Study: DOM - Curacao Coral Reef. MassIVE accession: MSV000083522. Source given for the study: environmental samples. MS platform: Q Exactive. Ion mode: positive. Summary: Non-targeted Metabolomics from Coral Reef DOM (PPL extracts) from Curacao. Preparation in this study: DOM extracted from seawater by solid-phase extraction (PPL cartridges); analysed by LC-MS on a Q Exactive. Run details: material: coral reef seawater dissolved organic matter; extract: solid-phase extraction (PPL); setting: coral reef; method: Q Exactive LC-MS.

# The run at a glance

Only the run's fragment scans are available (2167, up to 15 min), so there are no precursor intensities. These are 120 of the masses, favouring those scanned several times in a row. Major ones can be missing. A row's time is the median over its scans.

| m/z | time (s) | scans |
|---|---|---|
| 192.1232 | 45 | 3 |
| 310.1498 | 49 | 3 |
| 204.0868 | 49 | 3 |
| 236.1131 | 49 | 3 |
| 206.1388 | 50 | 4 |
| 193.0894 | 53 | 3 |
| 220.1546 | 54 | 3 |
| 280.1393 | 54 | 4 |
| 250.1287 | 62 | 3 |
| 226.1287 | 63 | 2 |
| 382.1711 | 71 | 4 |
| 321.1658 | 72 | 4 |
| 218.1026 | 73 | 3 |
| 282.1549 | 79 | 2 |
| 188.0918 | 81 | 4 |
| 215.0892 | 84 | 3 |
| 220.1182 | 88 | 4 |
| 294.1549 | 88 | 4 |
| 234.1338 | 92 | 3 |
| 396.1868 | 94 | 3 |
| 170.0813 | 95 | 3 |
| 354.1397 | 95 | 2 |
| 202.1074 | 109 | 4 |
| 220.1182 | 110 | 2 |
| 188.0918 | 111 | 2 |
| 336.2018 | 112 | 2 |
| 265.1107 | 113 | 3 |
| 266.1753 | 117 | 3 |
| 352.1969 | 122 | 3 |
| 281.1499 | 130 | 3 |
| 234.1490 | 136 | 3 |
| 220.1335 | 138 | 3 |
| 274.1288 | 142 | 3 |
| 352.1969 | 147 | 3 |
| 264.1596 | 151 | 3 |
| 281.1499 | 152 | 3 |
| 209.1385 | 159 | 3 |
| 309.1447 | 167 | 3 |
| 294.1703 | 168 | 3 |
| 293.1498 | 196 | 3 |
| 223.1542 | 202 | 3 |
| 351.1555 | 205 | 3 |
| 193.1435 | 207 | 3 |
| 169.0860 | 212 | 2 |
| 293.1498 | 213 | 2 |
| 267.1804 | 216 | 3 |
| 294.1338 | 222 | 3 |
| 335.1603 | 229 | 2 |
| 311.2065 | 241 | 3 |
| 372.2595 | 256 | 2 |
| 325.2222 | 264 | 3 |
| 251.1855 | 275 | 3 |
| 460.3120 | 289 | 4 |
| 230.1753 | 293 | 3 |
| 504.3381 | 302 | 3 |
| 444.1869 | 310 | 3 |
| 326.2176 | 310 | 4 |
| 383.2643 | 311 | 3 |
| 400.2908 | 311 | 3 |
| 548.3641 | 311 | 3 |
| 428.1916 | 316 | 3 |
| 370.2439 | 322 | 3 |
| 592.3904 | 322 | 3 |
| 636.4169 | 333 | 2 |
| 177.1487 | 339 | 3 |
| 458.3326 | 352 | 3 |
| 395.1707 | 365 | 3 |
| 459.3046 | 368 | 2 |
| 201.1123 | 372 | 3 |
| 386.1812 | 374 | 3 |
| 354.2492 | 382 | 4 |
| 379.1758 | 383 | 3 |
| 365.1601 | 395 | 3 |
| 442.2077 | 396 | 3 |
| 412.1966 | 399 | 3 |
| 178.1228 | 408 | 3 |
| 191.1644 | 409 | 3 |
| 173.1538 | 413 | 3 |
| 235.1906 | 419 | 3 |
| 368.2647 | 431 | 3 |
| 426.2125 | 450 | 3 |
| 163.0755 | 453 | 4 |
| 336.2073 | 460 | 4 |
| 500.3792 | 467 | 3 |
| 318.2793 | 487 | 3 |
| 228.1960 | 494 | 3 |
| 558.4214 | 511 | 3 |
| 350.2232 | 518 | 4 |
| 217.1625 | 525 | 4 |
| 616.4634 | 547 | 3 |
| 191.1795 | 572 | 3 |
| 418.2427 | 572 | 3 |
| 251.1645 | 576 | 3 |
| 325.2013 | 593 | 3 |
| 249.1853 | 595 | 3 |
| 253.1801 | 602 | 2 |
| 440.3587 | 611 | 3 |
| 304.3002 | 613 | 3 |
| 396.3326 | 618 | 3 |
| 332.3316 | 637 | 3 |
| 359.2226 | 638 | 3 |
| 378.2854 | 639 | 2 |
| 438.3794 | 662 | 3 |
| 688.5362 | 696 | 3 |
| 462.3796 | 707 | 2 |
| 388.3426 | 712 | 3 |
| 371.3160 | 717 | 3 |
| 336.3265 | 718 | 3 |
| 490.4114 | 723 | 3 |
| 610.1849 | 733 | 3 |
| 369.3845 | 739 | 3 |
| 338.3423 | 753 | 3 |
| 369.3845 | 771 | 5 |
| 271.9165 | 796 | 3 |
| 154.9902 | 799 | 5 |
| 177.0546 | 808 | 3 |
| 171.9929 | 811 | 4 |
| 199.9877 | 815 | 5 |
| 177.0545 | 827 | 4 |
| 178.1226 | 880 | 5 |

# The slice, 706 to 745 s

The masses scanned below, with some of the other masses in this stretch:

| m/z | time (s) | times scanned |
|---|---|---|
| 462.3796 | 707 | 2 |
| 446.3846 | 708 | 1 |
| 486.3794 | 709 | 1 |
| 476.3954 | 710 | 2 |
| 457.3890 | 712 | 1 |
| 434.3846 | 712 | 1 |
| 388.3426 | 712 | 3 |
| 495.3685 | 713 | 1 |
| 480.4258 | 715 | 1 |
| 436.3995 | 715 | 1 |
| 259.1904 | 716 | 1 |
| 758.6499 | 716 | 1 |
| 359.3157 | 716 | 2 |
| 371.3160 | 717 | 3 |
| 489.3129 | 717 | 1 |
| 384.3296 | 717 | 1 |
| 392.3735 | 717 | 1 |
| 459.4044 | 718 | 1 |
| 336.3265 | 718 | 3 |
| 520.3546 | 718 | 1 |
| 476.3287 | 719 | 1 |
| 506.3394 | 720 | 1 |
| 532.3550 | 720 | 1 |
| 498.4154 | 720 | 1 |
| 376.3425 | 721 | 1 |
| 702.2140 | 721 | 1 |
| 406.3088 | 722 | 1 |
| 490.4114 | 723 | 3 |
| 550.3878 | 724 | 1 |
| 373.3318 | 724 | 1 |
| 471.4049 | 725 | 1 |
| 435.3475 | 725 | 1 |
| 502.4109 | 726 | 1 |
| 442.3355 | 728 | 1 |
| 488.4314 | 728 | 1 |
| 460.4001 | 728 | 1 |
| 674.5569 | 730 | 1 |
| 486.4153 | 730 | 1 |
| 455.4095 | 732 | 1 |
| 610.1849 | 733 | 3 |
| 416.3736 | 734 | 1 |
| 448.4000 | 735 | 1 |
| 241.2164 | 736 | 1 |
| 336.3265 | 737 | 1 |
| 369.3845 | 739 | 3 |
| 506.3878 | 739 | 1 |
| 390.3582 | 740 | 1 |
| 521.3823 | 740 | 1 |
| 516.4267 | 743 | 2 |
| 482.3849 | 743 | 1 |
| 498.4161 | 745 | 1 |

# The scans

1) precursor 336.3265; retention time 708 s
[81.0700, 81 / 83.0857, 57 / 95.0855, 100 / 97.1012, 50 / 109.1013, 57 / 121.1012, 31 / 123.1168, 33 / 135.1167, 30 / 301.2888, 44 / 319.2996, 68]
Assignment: C22H42NO+; most likely C22H41NO as [M+H]+. No structure assigned.

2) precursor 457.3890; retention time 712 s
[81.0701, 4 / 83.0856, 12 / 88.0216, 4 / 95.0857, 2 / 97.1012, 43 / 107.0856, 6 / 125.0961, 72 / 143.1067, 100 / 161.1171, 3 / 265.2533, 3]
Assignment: Assigned product ions: 143.1067 C8H15O2+, 125.0961 C8H13O+, 97.1012 C7H13+, 83.0856 C6H11+. Best ion formula, uncertain: C27H53O5+.

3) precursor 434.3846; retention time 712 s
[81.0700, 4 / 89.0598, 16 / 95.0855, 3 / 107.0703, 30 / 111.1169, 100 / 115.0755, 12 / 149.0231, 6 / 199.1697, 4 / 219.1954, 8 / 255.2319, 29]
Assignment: Best ion formula, uncertain: C24H52NO5+. This ion alone may not settle the call.

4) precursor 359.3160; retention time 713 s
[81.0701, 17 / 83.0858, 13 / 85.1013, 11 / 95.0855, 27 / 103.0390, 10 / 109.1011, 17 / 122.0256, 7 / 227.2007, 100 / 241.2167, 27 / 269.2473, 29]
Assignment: Assigned product ions: 269.2473 C17H33O2+, 241.2167 C15H29O2+, 227.2007 C14H27O2+, 95.0855 C7H11+. C21H43O4+; most likely C21H42O4 as [M+H]+. No structure assigned.

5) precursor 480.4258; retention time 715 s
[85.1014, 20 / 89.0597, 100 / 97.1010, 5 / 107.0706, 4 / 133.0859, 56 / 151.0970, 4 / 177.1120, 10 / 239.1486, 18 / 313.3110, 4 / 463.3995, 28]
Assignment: Neutral losses: NH3 to 463.3995. Fragment formulas: 463.3995 C26H55O6+, 239.1486 C10H23O6+, 97.1010 C7H13+, 85.1014 C6H13+. [M+NH4]+ of C26H54O6; a weak lead is 2-[2-[2-[2-(2-hexadecoxyethoxy)ethoxy]ethoxy]ethoxy]ethanol, CCCCCCCCCCCCCCCCOCCOCCOCCOCCOCCO or something close to it. Likely class: Organooxygen compounds.

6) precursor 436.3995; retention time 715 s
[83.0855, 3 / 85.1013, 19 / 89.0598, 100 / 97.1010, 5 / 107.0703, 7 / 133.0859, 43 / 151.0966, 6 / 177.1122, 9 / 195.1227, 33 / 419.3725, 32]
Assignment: Neutral losses: NH3 to 419.3725. Fragments: 419.3725 C24H51O5+, 195.1227 C8H19O5+, 107.0703 C4H11O3+, 85.1013 C6H13+. Likely 2-[2-[2-(2-hexadecoxyethoxy)ethoxy]ethoxy]ethanol, CCCCCCCCCCCCCCCCOCCOCCOCCOCCO or a close isomer (C24H50O5, [M+NH4]+).

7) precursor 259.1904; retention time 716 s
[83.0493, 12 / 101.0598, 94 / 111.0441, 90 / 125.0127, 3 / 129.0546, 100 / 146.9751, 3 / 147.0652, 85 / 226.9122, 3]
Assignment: Assigned product ions: 147.0652 C6H11O4+, 129.0546 C6H9O3+, 111.0441 C6H7O2+, 101.0598 C5H9O2+. Composition C14H27O4+; not identified further.

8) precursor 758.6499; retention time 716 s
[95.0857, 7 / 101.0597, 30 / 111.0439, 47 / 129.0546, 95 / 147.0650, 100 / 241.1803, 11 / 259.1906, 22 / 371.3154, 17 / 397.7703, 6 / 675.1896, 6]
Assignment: [2M+NH4]+ of C22H42O4, probably Di(2-ethylhexyl) adipate, CCCCC(CC)COC(=O)CCCCC(=O)OCC(CC)CCCC. This ion alone may not settle the call.

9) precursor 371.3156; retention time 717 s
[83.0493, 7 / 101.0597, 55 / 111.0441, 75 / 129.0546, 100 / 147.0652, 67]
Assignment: Elutes with scan 8, and together they fit one molecule, C22H42O4, as [2M+NH4]+ there and [M+H]+ here. Peaks explained: 129.0546 C6H9O3+, 111.0441 C6H7O2+. Di(2-ethylhexyl) adipate, C22H42O4, [M+H]+, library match (level 2). SMILES CCCCC(CC)COC(=O)CCCCC(=O)OCC(CC)CCCC

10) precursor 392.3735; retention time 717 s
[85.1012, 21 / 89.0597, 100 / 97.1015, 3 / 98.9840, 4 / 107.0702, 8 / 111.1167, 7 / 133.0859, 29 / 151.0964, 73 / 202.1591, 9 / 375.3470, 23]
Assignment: Neutral losses: NH3 to 375.3470. Fragment formulas: 375.3470 C22H47O4+, 151.0964 C6H15O4+, 107.0702 C4H11O3+, 85.1012 C6H13+. Likely 2-[2-(2-hexadecoxyethoxy)ethoxy]ethanol, CCCCCCCCCCCCCCCCOCCOCCOCCO or a close isomer (C22H46O4, [M+NH4]+). Likely class: Organooxygen compounds.

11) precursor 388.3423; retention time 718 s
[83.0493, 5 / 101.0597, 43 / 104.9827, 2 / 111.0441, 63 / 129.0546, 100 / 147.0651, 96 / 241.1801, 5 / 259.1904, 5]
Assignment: Appears at about the same time as scan 8, and the two masses fit one molecule, C22H42O4, as [2M+NH4]+ there and [M+NH4]+ here. That would make the ion C22H46NO4+.

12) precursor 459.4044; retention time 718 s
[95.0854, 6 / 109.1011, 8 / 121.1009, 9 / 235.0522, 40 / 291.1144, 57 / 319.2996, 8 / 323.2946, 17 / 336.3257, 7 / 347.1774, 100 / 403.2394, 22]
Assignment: Small ions: 121.1009 C9H13+, 109.1011 C8H13+, 95.0854 C7H11+. No confident formula. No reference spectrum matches.

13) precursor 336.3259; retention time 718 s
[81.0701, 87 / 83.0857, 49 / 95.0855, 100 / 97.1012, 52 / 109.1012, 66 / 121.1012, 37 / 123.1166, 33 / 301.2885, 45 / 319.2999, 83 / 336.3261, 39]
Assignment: Assigned ions: 95.0855 C7H11+, 81.0701 C6H9+. Composition C22H42NO+; not identified further.

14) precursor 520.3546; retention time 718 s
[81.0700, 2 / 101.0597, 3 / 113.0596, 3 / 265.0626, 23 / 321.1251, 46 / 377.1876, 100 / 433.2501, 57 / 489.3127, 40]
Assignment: Neutral losses: CH5N to 489.3127. Ranked ion formulas (unconfirmed): C30H51NO4P+ 0.75. Assuming C30H51NO4P+: assigned ions: 489.3127 C29H46O4P+, 433.2501 C25H38O4P+, 377.1876 C21H30O4P+, 321.1251 C17H22O4P+, 265.0626 C13H14O4P+. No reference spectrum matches.

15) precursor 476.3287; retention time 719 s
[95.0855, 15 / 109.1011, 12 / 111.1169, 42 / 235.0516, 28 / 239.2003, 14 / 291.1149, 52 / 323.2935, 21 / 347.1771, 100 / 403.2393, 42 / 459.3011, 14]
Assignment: Neutral losses: NH3 to 459.3011. Best ion formula, uncertain: C28H47NO3P+. Likely class: Benzene and substituted derivatives. A better scan would help confirm this.
Possible structures for C28H43O3P [M+NH4]+ (probability): bis(2,4-ditert-butylphenyl) hydrogen phosphite, CC(C)(C)c1ccc(OP(O)Oc2ccc(C(C)(C)C)cc2C(C)(C)C)c(C(C)(C)C)c1 28% | other 72%

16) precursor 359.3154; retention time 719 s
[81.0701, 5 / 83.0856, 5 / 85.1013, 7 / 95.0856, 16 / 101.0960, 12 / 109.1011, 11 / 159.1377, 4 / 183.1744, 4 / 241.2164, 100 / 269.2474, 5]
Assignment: Peaks explained: 269.2474 C17H33O2+, 241.2164 C15H29O2+, 109.1011 C8H13+, 101.0960 C6H13O+, 95.0856 C7H11+, 85.1013 C6H13+. Best ion formula, uncertain: C21H43O4+.

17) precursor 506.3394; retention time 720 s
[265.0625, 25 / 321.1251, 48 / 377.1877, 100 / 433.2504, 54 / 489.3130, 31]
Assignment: Neutral losses: NH3 to 489.3130. Fragment formulas: 489.3130 C29H46O4P+, 433.2504 C25H38O4P+, 377.1877 C21H30O4P+, 321.1251 C17H22O4P+. [M+NH4]+ of C29H45O4P; best candidate, uncertain: bis(2,4-ditert-butylphenyl) methyl phosphate, COP(=O)(Oc1ccc(C(C)(C)C)cc1C(C)(C)C)Oc1ccc(C(C)(C)C)cc1C(C)(C)C.
Possible structures for C29H45O4P [M+NH4]+ (probability): bis(2,4-ditert-butylphenyl) methyl phosphate, COP(=O)(Oc1ccc(C(C)(C)C)cc1C(C)(C)C)Oc1ccc(C(C)(C)C)cc1C(C)(C)C 64% | other 36%

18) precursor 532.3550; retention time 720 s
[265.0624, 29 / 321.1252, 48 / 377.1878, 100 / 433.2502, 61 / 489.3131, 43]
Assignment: Ranked ion formulas (unconfirmed): C31H51NO4P+ 0.67. Top candidate: [M+H]+ of C31H50NO4P. Assuming C31H51NO4P+: peaks explained: 489.3131 C29H46O4P+, 433.2502 C25H38O4P+, 377.1878 C21H30O4P+, 321.1252 C17H22O4P+, 265.0624 C13H14O4P+. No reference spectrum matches.

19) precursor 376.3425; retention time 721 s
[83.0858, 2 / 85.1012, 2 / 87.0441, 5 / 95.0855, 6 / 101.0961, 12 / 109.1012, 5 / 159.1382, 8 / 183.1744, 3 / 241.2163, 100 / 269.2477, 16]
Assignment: Comes out with scan 4, and together they fit one molecule, C21H42O4, as [M+H]+ there and [M+NH4]+ here. That would make the ion C21H46NO4+.

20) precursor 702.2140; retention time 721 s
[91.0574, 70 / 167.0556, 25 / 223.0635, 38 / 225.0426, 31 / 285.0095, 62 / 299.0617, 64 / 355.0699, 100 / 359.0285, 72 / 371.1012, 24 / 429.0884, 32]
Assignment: Reads as siloxane background ion.

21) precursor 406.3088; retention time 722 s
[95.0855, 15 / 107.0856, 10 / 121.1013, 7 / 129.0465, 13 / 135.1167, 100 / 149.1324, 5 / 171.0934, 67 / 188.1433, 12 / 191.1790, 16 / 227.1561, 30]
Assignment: Small ions: 149.1324 C11H17+, 135.1167 C10H15+, 121.1013 C9H13+, 107.0856 C8H11+, 95.0855 C7H11+. Ranked ion formulas (unconfirmed): C21H45NO4P+ 0.34. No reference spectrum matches.

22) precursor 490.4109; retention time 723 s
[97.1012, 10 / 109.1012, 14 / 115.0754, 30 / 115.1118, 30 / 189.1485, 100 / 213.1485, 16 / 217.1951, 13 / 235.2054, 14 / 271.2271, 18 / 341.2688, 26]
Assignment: Assigned product ions: 271.2271 C16H31O3+, 189.1485 C10H21O3+, 115.1118 C7H15O+, 115.0754 C6H11O2+. C27H56NO6+; most likely C27H52O6 as [M+NH4]+. No structure assigned.

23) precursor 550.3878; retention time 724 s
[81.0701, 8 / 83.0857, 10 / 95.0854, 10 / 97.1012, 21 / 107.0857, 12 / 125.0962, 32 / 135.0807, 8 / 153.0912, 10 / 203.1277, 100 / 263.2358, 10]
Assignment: Small ions: 153.0912 C9H13O2+, 125.0962 C8H13O+, 107.0857 C8H11+, 97.1012 C7H13+, 95.0854 C7H11+. Ranked ion formulas (unconfirmed): C28H57NO7P+ 0.49; C35H52NO4+ 0.17. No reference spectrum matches.

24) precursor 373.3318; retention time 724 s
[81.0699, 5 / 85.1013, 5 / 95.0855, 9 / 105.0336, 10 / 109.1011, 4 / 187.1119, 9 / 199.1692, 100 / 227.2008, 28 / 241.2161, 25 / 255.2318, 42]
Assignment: Assigned ions: 255.2318 C16H31O2+, 241.2161 C15H29O2+, 227.2008 C14H27O2+, 199.1692 C12H23O2+. Best ion formula, uncertain: C22H45O4+.
Possible structures for C22H44O4 [M+H]+ (probability): 2-(2-octoxyethoxy)ethyl decanoate, CCCCCCCCCC(=O)OCCOCCOCCCCCCCC 14% | 2-(2-hydroxyethoxy)ethyl octadecanoate, CCCCCCCCCCCCCCCCCC(=O)OCCOCCO 5% | other 81%

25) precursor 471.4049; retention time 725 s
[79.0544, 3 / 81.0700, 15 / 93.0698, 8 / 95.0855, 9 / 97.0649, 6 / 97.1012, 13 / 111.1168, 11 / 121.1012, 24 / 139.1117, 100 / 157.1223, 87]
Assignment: Fragments: 157.1223 C9H17O2+, 139.1117 C9H15O+, 121.1012 C9H13+, 111.1168 C8H15+, 97.1012 C7H13+, 81.0700 C6H9+. Composition C28H55O5+; not identified further.

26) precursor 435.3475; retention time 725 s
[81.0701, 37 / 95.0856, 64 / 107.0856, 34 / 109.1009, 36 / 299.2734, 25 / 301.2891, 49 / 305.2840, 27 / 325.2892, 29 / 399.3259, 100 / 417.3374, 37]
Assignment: Fragment formulas: 417.3374 C27H45O3+, 399.3259 C27H43O2+, 301.2891 C22H37+, 109.1009 C8H13+, 95.0856 C7H11+, 81.0701 C6H9+. Composition C27H47O4+; not identified further.

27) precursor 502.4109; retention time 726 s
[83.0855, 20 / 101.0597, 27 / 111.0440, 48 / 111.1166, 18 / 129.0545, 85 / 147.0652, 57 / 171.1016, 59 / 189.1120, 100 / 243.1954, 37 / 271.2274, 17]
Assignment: Assigned product ions: 243.1954 C14H27O3+, 189.1120 C9H17O4+, 171.1016 C9H15O3+, 147.0652 C6H11O4+, 129.0545 C6H9O3+, 111.0440 C6H7O2+. Best ion formula, uncertain: C28H56NO6+.

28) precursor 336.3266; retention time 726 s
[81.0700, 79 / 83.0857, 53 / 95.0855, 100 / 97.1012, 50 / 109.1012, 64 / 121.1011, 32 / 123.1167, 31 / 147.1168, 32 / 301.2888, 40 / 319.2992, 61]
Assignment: Fragment formulas: 319.2992 C22H39O+, 109.1012 C8H13+, 95.0855 C7H11+, 81.0700 C6H9+. Composition C22H42NO+; not identified further.

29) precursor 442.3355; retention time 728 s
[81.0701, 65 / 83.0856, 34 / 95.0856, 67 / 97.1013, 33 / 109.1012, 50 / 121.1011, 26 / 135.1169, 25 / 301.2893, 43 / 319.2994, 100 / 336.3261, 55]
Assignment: Fragment formulas: 319.2994 C22H39O+, 95.0856 C7H11+, 81.0701 C6H9+. Level 4: C25H47NO3S | [M+H]+.

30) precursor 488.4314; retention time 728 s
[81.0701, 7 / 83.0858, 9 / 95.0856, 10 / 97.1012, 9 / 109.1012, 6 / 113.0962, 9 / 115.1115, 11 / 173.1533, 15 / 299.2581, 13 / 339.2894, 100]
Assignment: Composition C28H58NO5+; not identified further. A better scan would help confirm this. Some main peaks are unassigned, so the spectrum may be mixed.

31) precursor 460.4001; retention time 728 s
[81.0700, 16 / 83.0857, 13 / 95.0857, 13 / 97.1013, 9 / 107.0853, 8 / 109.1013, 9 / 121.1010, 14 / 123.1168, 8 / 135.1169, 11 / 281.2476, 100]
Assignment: Best ion formula, uncertain: C26H54NO5+. This ion alone may not settle the call. Some main peaks are unassigned, so the spectrum may be mixed.

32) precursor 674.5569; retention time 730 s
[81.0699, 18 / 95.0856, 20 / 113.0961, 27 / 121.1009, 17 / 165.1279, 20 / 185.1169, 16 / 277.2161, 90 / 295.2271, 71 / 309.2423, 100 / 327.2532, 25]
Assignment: Fragments: 309.2423 C19H33O3+, 295.2271 C18H31O3+, 277.2161 C18H29O2+. Composition C38H76NO8+; not identified further.

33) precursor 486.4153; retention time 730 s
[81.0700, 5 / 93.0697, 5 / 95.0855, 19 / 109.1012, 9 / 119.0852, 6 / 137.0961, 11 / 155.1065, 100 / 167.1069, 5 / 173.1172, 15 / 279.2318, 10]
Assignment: Best ion formula, uncertain: C28H56NO5+. A better scan would help confirm this.

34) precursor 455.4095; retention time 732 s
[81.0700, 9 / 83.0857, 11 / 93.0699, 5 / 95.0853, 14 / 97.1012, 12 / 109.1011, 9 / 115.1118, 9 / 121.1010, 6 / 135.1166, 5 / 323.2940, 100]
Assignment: Assigned ions: 323.2940 C21H39O2+, 95.0853 C7H11+. Best ion formula, uncertain: C28H55O4+.

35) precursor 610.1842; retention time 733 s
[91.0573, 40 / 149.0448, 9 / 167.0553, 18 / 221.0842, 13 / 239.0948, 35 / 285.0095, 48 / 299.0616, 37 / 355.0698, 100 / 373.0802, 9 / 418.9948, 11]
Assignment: Reads as siloxane background ion.

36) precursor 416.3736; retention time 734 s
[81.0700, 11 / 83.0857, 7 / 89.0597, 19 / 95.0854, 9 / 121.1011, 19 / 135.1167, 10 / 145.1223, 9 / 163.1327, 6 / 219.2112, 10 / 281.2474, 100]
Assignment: Ranked ion formulas (unconfirmed): C24H50NO4+ 0.69. Assuming C24H50NO4+: fragment formulas: 219.2112 C16H27+, 135.1167 C10H15+, 121.1011 C9H13+, 81.0700 C6H9+. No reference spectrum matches.

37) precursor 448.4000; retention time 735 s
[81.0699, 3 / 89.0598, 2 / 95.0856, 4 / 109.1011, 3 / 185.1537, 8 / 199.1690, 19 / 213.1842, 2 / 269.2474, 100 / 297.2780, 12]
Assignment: Ranked ion formulas (unconfirmed): C25H54NO5+ 0.21. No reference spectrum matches.

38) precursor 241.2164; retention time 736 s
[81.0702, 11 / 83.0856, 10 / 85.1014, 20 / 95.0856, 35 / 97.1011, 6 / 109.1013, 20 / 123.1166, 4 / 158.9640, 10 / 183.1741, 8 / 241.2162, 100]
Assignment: Peaks explained: 109.1013 C8H13+, 95.0856 C7H11+, 85.1014 C6H13+. Composition C15H29O2+; not identified further. Likely class: Fatty Acyls.

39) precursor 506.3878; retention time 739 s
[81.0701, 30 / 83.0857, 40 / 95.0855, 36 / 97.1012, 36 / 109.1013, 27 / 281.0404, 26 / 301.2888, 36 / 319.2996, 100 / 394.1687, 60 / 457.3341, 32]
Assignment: Small ions: 109.1013 C8H13+, 97.1012 C7H13+, 95.0855 C7H11+, 83.0857 C6H11+, 81.0701 C6H9+. No confident formula. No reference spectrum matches.

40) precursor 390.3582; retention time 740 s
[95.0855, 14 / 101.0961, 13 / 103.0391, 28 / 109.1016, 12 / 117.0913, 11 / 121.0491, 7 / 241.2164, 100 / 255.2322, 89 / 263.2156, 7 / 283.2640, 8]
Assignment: Best ion formula, uncertain: C22H48NO4+. This ion alone may not settle the call. Some main peaks are unassigned, so the spectrum may be mixed.

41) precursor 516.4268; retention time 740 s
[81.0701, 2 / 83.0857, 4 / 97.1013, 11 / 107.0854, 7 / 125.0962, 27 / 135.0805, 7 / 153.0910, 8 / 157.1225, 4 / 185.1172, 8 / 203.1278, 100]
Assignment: Fragment formulas: 203.1278 C10H19O4+, 125.0962 C8H13O+. C29H58NO6+; most likely C29H54O6 as [M+NH4]+. No structure assigned. Likely class: Fatty Acyls.

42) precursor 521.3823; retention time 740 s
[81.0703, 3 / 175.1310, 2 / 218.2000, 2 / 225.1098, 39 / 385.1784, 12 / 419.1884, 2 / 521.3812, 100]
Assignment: Elutes with scan 41, and the two masses fit one molecule, C29H54O6, as [M+NH4]+ there and [M+Na]+ here. That would make the ion C29H54NaO6+.

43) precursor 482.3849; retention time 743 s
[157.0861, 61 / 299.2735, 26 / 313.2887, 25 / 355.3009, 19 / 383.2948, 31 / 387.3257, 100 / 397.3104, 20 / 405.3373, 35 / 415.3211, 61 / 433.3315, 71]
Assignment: Fragments: 433.3315 C27H45O4+, 415.3211 C27H43O3+, 405.3373 C26H45O3+, 387.3257 C26H43O2+, 383.2948 C26H39O2+, 157.0861 C8H13O3+. C28H52NO5+; most likely C28H48O5 as [M+NH4]+. No structure assigned.

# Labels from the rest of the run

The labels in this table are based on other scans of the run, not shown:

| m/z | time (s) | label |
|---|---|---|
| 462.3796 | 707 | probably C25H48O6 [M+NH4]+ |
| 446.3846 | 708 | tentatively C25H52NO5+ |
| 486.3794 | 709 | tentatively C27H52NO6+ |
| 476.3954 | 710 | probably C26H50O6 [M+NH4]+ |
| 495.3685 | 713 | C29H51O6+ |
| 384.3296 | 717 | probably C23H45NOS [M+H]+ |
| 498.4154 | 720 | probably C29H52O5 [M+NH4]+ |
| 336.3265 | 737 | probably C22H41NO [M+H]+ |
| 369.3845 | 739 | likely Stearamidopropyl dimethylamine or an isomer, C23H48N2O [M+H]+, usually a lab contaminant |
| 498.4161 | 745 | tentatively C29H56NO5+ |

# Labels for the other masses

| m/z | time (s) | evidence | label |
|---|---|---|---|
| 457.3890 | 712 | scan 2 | tentatively C27H53O5+ |
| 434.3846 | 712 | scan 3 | tentatively C24H52NO5+ |
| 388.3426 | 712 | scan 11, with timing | probably [M+NH4]+ of the molecule that gives 371.3160 (putatively Di(2-ethylhexyl) adipate), usually a lab contaminant |
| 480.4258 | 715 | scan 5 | tentatively 2-[2-[2-[2-(2-hexadecoxyethoxy)ethoxy]ethoxy]ethoxy]ethanol or an isomer, C26H54O6 [M+NH4]+, usually a lab contaminant |
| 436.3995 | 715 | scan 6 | likely 2-[2-[2-(2-hexadecoxyethoxy)ethoxy]ethoxy]ethanol or an isomer, C24H50O5 [M+NH4]+, usually a lab contaminant |
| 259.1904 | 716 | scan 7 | C14H27O4+ |
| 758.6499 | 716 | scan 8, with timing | probably [2M+NH4]+ of the molecule that gives 371.3160 (putatively Di(2-ethylhexyl) adipate), usually a lab contaminant |
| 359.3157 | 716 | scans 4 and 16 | probably C21H42O4 [M+H]+ |
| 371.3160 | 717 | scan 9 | putatively Di(2-ethylhexyl) adipate, C22H42O4 [M+H]+, usually a lab contaminant |
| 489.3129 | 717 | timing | probably [M+H]+ of the molecule that gives 506.3394 (tentatively bis(2,4-ditert-butylphenyl) methyl phosphate), usually a lab contaminant |
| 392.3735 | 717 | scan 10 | likely 2-[2-(2-hexadecoxyethoxy)ethoxy]ethanol or an isomer, C22H46O4 [M+NH4]+, usually a lab contaminant |
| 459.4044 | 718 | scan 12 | not assigned |
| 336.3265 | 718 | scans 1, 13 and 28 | probably C22H41NO [M+H]+ |
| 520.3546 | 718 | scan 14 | not assigned |
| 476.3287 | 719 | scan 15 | tentatively C28H47NO3P+ |
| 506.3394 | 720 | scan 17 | tentatively bis(2,4-ditert-butylphenyl) methyl phosphate, C29H45O4P [M+NH4]+, usually a lab contaminant |
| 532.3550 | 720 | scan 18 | not assigned |
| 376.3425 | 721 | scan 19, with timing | probably [M+NH4]+ of the molecule that gives 359.3157 (C21H42O4) |
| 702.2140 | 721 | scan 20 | probably a siloxane background ion |
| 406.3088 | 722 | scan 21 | not assigned |
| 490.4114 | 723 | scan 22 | probably C27H52O6 [M+NH4]+ |
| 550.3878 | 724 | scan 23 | not assigned |
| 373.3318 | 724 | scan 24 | tentatively C22H45O4+ |
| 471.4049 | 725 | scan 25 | C28H55O5+ |
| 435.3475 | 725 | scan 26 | C27H47O4+ |
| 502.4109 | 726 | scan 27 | tentatively C28H56NO6+ |
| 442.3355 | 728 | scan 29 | probably C25H47NO3S [M+H]+ |
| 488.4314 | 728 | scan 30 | probably C28H58NO5+ (the spectrum may be mixed) |
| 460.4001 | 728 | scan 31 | tentatively C26H54NO5+ (the spectrum may be mixed) |
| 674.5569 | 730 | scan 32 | C38H76NO8+ |
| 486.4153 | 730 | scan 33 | tentatively C28H56NO5+ |
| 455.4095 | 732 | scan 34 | tentatively C28H55O4+ |
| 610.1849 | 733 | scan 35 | probably a siloxane background ion |
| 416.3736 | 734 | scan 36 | not assigned |
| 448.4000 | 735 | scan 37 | not assigned |
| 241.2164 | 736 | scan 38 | C15H29O2+ |
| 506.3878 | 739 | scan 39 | not assigned |
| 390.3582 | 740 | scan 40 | tentatively C22H48NO4+ (the spectrum may be mixed) |
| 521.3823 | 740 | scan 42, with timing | probably [M+Na]+ of the molecule that gives 516.4267 (C29H54O6) |
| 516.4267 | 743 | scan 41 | probably C29H54O6 [M+NH4]+ |
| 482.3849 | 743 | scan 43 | probably C28H48O5 [M+NH4]+ |

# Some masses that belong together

- At 716 s, 2 masses probably come from one molecule, C21H42O4: 359.3157 [M+H]+ and 376.3425 [M+NH4]+.
- At 717 s, 3 masses probably come from one molecule, putatively Di(2-ethylhexyl) adipate (C22H42O4), usually a lab contaminant: 371.3160 [M+H]+, 388.3426 [M+NH4]+ and 758.6499 [2M+NH4]+.
- At 720 s, 2 masses probably come from one molecule, tentatively bis(2,4-ditert-butylphenyl) methyl phosphate (C29H45O4P), usually a lab contaminant: 506.3394 [M+NH4]+ and 489.3129 [M+H]+.
- At 743 s, 2 masses probably come from one molecule, C29H54O6: 516.4267 [M+NH4]+ and 521.3823 [M+Na]+.